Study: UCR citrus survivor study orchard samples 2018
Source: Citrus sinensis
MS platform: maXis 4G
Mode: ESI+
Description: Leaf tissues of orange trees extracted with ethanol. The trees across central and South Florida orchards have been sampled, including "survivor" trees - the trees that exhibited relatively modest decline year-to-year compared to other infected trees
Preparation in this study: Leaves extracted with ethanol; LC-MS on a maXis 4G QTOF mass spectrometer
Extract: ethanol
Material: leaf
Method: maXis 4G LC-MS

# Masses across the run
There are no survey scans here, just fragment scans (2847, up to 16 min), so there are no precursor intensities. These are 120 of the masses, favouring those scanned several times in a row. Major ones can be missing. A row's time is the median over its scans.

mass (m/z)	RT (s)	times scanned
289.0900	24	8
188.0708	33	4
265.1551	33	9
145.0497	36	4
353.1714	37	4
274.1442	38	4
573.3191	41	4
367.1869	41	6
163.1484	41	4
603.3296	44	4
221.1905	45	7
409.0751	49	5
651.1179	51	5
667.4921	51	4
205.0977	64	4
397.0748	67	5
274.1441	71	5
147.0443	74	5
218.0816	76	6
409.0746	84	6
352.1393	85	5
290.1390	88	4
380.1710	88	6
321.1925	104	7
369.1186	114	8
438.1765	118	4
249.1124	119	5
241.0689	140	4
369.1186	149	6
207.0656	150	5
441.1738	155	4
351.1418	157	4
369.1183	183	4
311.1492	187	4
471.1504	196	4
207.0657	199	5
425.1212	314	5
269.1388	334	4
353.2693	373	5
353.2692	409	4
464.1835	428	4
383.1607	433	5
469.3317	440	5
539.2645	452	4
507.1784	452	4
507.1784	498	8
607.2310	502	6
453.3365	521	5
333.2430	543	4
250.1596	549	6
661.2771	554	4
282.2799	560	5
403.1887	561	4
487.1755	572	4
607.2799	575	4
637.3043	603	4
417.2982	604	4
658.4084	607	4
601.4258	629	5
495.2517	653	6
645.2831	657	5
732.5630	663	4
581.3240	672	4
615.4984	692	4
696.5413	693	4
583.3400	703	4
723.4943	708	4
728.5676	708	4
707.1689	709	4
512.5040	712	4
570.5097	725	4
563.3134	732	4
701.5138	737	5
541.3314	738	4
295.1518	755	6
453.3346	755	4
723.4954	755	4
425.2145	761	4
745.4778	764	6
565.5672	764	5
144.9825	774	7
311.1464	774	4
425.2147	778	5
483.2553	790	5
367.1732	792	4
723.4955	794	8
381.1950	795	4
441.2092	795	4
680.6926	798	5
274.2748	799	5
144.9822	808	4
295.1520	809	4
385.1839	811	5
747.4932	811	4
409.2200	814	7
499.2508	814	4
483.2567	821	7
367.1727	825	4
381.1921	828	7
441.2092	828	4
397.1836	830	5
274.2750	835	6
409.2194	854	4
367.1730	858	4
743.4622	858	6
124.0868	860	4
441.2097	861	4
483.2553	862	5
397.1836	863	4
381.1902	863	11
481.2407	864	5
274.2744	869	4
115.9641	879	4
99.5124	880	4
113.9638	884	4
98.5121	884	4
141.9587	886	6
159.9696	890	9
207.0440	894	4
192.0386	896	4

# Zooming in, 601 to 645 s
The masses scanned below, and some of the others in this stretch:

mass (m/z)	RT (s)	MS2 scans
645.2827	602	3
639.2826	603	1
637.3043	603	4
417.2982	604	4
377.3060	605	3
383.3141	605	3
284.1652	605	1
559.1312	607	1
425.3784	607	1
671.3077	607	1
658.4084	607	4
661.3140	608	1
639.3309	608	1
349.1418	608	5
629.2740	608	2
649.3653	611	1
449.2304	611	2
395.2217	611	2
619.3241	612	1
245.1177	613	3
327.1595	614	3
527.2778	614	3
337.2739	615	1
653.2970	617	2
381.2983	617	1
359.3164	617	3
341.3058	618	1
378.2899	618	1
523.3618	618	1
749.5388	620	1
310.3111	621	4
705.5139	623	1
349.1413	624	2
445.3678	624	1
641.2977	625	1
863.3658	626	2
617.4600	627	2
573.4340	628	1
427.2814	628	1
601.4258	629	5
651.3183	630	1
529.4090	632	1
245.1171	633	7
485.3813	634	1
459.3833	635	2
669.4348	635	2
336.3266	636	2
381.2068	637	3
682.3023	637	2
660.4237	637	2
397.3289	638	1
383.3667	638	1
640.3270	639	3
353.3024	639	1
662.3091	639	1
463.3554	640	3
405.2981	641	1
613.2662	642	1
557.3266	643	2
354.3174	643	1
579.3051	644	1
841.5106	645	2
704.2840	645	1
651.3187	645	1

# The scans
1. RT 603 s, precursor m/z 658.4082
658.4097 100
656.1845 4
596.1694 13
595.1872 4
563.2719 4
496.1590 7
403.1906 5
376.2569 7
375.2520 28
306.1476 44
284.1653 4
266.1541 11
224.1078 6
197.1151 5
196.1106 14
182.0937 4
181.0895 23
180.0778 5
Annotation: Unknown.

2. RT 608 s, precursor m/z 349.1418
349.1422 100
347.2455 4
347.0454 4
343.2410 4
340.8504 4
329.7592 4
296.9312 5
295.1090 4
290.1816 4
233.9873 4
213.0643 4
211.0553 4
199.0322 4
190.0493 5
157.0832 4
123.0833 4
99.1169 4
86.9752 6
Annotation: Mass differences fit 3 H2O to 295.1090. Best ion formula, uncertain: C20H22NaO4+. This scan alone may not settle the call.

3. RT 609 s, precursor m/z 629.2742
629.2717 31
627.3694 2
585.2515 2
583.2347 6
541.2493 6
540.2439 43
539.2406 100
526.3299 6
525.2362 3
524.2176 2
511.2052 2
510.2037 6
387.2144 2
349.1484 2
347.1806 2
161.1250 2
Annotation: C36H38N4NaO5+; most likely C36H38N4O5 as [M+Na]+. No structure assigned.

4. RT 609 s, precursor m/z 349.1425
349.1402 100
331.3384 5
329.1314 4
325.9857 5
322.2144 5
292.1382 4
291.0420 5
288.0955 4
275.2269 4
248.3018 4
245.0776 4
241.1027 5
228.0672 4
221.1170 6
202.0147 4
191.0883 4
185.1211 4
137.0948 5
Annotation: Best ion formula, uncertain: C20H22NaO4+. This scan alone may not settle the call.

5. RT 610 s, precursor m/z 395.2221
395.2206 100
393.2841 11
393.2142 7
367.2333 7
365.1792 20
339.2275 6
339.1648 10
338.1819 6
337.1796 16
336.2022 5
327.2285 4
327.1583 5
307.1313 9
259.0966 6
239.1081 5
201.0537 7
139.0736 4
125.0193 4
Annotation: Mass differences fit C5H8 to 327.1583. Best ion formula, uncertain: C25H31O4+. This scan alone may not settle the call.

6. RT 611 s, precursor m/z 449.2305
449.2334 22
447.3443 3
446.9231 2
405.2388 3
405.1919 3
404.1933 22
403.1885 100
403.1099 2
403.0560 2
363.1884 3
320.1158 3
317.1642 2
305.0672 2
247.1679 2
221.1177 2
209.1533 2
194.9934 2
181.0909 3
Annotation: Mass differences fit C2H6O to 403.1885. C26H34NaO5+; most likely C26H34O5 as [M+Na]+. No structure assigned.

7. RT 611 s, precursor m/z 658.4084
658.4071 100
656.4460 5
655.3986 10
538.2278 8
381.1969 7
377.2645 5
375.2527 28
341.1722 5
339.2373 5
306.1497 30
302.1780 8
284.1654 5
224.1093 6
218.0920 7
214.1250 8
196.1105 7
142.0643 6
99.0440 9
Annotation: Low-mass fragments fit 99.0440 C5H7O2+.

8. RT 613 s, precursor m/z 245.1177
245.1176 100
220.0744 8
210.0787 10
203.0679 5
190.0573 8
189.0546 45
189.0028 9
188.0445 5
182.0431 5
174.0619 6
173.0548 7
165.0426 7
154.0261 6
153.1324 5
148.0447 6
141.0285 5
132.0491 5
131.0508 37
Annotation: Mass differences fit C4H8 to 189.0546. Tentatively Osthole, COc1ccc2ccc(=O)oc2c1CC=C(C)C or a related isomer (C15H16O3, [M+H]+).

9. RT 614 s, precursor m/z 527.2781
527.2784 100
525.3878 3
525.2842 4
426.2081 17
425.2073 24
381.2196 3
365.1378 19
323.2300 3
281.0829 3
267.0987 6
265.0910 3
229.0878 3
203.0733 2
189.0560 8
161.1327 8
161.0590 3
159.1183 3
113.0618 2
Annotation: Mass differences fit C6H10O4 to 381.2196. Low-mass fragments fit 161.1327 C12H17+.

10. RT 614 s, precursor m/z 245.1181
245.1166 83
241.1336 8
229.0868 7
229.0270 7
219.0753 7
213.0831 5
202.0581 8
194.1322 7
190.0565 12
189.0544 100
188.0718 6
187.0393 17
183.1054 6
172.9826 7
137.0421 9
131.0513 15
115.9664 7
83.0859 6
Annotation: Mass differences fit C4H8 to 189.0544. Assigned ions: 229.0868 C14H13O3+, 189.0544 C11H9O3+, 187.0393 C11H7O3+. Tentatively Osthole, COc1ccc2ccc(=O)oc2c1CC=C(C)C (C15H16O3, [M+H]+). Likely class: Coumarins and derivatives.
Possible structures for C15H16O3 [M+H]+ (probability): Osthole, COc1ccc2ccc(=O)oc2c1CC=C(C)C (0.58) | something else (0.42)

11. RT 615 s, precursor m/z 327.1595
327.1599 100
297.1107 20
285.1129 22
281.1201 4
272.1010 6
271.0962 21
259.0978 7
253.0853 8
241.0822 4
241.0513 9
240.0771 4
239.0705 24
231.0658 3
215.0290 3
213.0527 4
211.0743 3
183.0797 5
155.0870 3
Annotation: Mass differences fit C3H6 to 285.1129, C4H8 to 271.0962, C5H8 to 259.0978. C20H23O4+; most likely C20H22O4 as [M+H]+. No structure assigned. This scan alone may not settle the call.
Possible structures for C20H22O4 [M+H]+ (probability): Dentatin, C=CC(C)(C)c1c2c(c(OC)c3ccc(=O)oc13)C=CC(C)(C)O2 (0.30) | COc1c(O)cc(C=Cc2cc(O)cc(O)c2)cc1CC=C(C)C (0.04) | CC=CCc1c(C=Cc2ccc(O)c(OC)c2)cc(O)cc1OC (0.04) | something else (0.62)

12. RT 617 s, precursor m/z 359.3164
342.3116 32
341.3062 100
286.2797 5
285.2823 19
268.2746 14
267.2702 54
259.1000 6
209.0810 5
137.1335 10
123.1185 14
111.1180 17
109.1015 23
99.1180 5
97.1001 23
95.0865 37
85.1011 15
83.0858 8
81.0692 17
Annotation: Mass differences fit H2O to 341.3062. Ion formula C21H43O4+; adduct and structure open. This scan alone may not settle the call.

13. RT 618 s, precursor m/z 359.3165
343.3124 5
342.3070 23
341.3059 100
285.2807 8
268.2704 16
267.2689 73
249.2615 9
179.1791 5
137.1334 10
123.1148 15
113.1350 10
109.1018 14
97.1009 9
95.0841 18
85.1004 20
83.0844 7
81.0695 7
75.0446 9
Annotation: Mass differences fit H2O to 341.3059. Ion formula C21H43O4+; adduct and structure open. This scan alone may not settle the call.

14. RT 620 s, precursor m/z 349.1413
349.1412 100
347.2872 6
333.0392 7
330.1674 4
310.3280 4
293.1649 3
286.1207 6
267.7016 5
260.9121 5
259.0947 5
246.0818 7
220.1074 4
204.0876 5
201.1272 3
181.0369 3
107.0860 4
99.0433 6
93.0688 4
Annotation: Best ion formula, uncertain: C20H22NaO4+. This scan alone may not settle the call.

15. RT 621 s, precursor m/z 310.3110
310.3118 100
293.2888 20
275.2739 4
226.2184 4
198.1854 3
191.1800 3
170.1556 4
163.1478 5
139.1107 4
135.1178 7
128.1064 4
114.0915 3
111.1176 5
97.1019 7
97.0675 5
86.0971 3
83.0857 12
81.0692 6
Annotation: Mass differences fit H2O + NH3 to 275.2739. Peaks explained: 97.1019 C7H13+, 83.0857 C6H11+. Ion formula C20H40NO+; adduct and structure open.

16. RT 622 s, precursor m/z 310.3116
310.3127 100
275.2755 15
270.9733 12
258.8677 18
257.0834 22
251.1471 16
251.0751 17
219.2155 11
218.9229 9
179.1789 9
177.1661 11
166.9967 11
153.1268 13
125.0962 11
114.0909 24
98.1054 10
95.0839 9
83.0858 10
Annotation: Mass differences fit H2O + NH3 to 275.2755. Low-mass fragments fit 125.0962 C8H13O+, 83.0858 C6H11+.

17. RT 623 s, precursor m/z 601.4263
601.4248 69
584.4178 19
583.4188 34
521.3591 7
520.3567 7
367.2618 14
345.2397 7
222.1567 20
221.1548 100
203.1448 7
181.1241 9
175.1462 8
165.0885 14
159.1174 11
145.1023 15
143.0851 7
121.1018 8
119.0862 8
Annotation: Ion formula C40H57O4+; adduct and structure open. This scan alone may not settle the call.

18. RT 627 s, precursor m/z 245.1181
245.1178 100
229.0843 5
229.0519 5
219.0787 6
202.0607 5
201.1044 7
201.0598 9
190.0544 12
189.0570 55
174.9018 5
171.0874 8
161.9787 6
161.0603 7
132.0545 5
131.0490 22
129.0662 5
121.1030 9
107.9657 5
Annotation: Fragment formulas: 161.0603 C10H9O2+, 131.0490 C9H7O+. Best ion formula, uncertain: C15H17O3+.

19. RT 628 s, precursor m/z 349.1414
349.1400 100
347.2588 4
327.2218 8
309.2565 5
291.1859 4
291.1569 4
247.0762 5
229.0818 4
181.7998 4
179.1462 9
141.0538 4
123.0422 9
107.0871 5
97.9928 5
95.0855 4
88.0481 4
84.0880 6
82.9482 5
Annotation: Best ion formula, uncertain: C20H22NaO4+. This scan alone may not settle the call.

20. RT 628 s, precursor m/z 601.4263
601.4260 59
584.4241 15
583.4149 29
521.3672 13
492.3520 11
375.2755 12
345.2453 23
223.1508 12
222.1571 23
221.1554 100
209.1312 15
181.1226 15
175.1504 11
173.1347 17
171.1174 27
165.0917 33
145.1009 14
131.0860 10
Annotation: Mass differences fit H2O to 583.4149. Assigned product ions: 583.4149 C40H55O3+, 181.1226 C11H17O2+, 171.1174 C13H15+, 165.0917 C10H13O2+. Best ion formula, uncertain: C40H57O4+.

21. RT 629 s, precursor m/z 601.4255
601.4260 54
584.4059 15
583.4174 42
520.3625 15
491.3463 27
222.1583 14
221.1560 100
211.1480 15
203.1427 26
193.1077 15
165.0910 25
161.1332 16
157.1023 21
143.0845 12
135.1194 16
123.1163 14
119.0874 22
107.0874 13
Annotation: Best ion formula, uncertain: C40H57O4+. Some main peaks are unassigned, so the spectrum may be mixed.

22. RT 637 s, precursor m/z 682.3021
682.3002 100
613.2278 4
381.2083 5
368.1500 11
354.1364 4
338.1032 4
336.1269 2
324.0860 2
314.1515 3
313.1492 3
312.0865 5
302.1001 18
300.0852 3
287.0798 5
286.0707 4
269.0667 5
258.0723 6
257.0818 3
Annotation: C40H44NO9+; most likely C40H43NO9 as [M+H]+. No structure assigned.
Possible structures for C40H43NO9 [M+H]+ (probability): C=CC(C)(C)c1cc2c(O)c3c(c(C(C)(C)C=C)c2oc1=O)OC(C)(C)CC3c1c(OC)cc(O)c2c(=O)c3ccc(OC)c(OC)c3[nH]c12 (0.31) | something else (0.69)

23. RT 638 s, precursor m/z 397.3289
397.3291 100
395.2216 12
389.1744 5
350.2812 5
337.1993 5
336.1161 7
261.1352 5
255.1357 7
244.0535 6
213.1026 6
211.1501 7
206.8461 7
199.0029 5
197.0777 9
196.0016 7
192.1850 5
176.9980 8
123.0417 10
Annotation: Best ion formula, uncertain: C22H46NaO4+. This ion alone may not settle the call.

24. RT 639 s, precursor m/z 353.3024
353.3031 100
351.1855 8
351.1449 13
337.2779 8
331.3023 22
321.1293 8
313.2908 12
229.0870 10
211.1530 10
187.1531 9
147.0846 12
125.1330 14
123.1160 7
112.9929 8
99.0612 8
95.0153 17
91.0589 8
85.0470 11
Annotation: Low-mass fragments fit 125.1330 C9H17+.

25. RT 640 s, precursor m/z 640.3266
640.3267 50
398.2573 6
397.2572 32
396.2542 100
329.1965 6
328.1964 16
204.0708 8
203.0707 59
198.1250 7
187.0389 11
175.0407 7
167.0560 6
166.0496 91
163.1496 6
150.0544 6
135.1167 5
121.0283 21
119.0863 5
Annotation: Best ion formula, uncertain: C39H46NO7+. This ion alone may not settle the call.

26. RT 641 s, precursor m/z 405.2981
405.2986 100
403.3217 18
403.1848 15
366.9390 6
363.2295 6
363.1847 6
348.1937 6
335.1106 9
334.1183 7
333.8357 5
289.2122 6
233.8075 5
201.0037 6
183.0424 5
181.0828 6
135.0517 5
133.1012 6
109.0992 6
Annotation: Low-mass fragments fit 133.1012 C10H13+.

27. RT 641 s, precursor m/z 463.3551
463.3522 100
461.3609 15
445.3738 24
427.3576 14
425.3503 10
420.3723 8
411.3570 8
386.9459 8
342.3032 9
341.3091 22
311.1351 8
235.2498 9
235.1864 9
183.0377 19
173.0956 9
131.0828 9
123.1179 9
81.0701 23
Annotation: Low-mass fragments fit 81.0701 C6H9+.

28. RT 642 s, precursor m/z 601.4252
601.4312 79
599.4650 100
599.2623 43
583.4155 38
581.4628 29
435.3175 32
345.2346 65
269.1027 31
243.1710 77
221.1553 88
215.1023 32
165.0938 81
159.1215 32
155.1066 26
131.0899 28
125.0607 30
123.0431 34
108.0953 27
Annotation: Mass differences fit H2O to 583.4155. Low-mass fragments fit 155.1066 C9H15O2+.

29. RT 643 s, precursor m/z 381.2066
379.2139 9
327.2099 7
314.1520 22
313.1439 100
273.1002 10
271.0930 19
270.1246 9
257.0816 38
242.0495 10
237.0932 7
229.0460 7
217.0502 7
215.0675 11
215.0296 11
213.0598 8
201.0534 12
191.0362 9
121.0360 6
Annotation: Mass differences fit C5H8 to 313.1439. C24H29O4+; most likely C24H28O4 as [M+H]+. No structure assigned.
Possible structures for C24H28O4 [M+H]+ (probability): Kinocoumarin, C=CC(C)(C)C1=Cc2c(c(C(C)(C)C=C)c3oc(=O)ccc3c2O)OC1(C)C (0.10) | C=CC(C)(CCC=C(C)C)c1c2c(c(O)c3ccc(=O)oc13)C=CC(C)(C)O2 (0.09) | Ponfolin, C=CC(C)(C)Oc1c2c(c(C(C)(C)C=C)c3oc(=O)ccc13)OC(C)(C)C=C2 (0.06) | something else (0.75)

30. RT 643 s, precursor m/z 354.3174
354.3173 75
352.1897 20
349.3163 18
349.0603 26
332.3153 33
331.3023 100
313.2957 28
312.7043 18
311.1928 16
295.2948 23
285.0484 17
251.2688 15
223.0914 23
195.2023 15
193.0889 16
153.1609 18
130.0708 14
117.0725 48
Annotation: Unknown.

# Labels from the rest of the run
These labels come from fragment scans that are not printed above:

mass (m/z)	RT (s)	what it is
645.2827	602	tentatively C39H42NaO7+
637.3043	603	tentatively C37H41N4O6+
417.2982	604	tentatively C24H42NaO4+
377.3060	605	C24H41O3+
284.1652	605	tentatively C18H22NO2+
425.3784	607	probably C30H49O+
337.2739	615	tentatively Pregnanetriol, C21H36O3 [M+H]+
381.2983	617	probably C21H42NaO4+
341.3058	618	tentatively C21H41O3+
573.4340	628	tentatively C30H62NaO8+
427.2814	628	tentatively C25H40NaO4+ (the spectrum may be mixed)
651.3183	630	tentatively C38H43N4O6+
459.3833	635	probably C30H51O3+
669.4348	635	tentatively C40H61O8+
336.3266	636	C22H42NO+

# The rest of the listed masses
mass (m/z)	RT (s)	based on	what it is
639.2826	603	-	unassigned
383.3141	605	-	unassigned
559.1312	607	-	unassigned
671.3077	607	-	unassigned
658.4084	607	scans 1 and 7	unassigned
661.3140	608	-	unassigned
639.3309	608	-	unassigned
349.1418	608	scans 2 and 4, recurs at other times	tentatively C20H22NaO4+ (perhaps background, or a peak's tail)
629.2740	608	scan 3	probably C36H38N4O5 [M+Na]+
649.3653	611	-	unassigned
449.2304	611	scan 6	probably C26H34O5 [M+Na]+
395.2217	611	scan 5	tentatively C25H31O4+
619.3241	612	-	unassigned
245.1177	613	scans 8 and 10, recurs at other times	tentatively Osthole or an isomer, C15H16O3 [M+H]+ (perhaps background, or a peak's tail)
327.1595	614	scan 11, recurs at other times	probably C20H22O4 [M+H]+ (perhaps background, or a peak's tail)
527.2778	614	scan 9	unassigned
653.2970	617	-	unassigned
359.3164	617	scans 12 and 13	probably C21H43O4+
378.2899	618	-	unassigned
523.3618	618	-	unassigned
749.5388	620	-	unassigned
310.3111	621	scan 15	C20H40NO+
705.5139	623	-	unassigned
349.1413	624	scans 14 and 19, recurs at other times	tentatively C20H22NaO4+ (perhaps background, or a peak's tail)
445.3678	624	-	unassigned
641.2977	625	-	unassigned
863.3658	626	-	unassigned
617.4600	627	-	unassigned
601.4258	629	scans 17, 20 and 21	probably C40H57O4+
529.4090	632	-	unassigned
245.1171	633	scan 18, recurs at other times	tentatively C15H17O3+ (perhaps background, or a peak's tail)
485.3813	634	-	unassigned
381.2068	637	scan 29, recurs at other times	probably C24H28O4 [M+H]+ (perhaps background, or a peak's tail)
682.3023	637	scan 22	probably C40H43NO9 [M+H]+
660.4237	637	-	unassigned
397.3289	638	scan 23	tentatively C22H46NaO4+
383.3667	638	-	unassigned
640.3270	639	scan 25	tentatively C39H46NO7+
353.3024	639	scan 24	unassigned
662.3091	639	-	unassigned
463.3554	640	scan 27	unassigned
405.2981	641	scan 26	unassigned
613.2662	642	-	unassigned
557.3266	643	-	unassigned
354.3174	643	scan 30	unassigned
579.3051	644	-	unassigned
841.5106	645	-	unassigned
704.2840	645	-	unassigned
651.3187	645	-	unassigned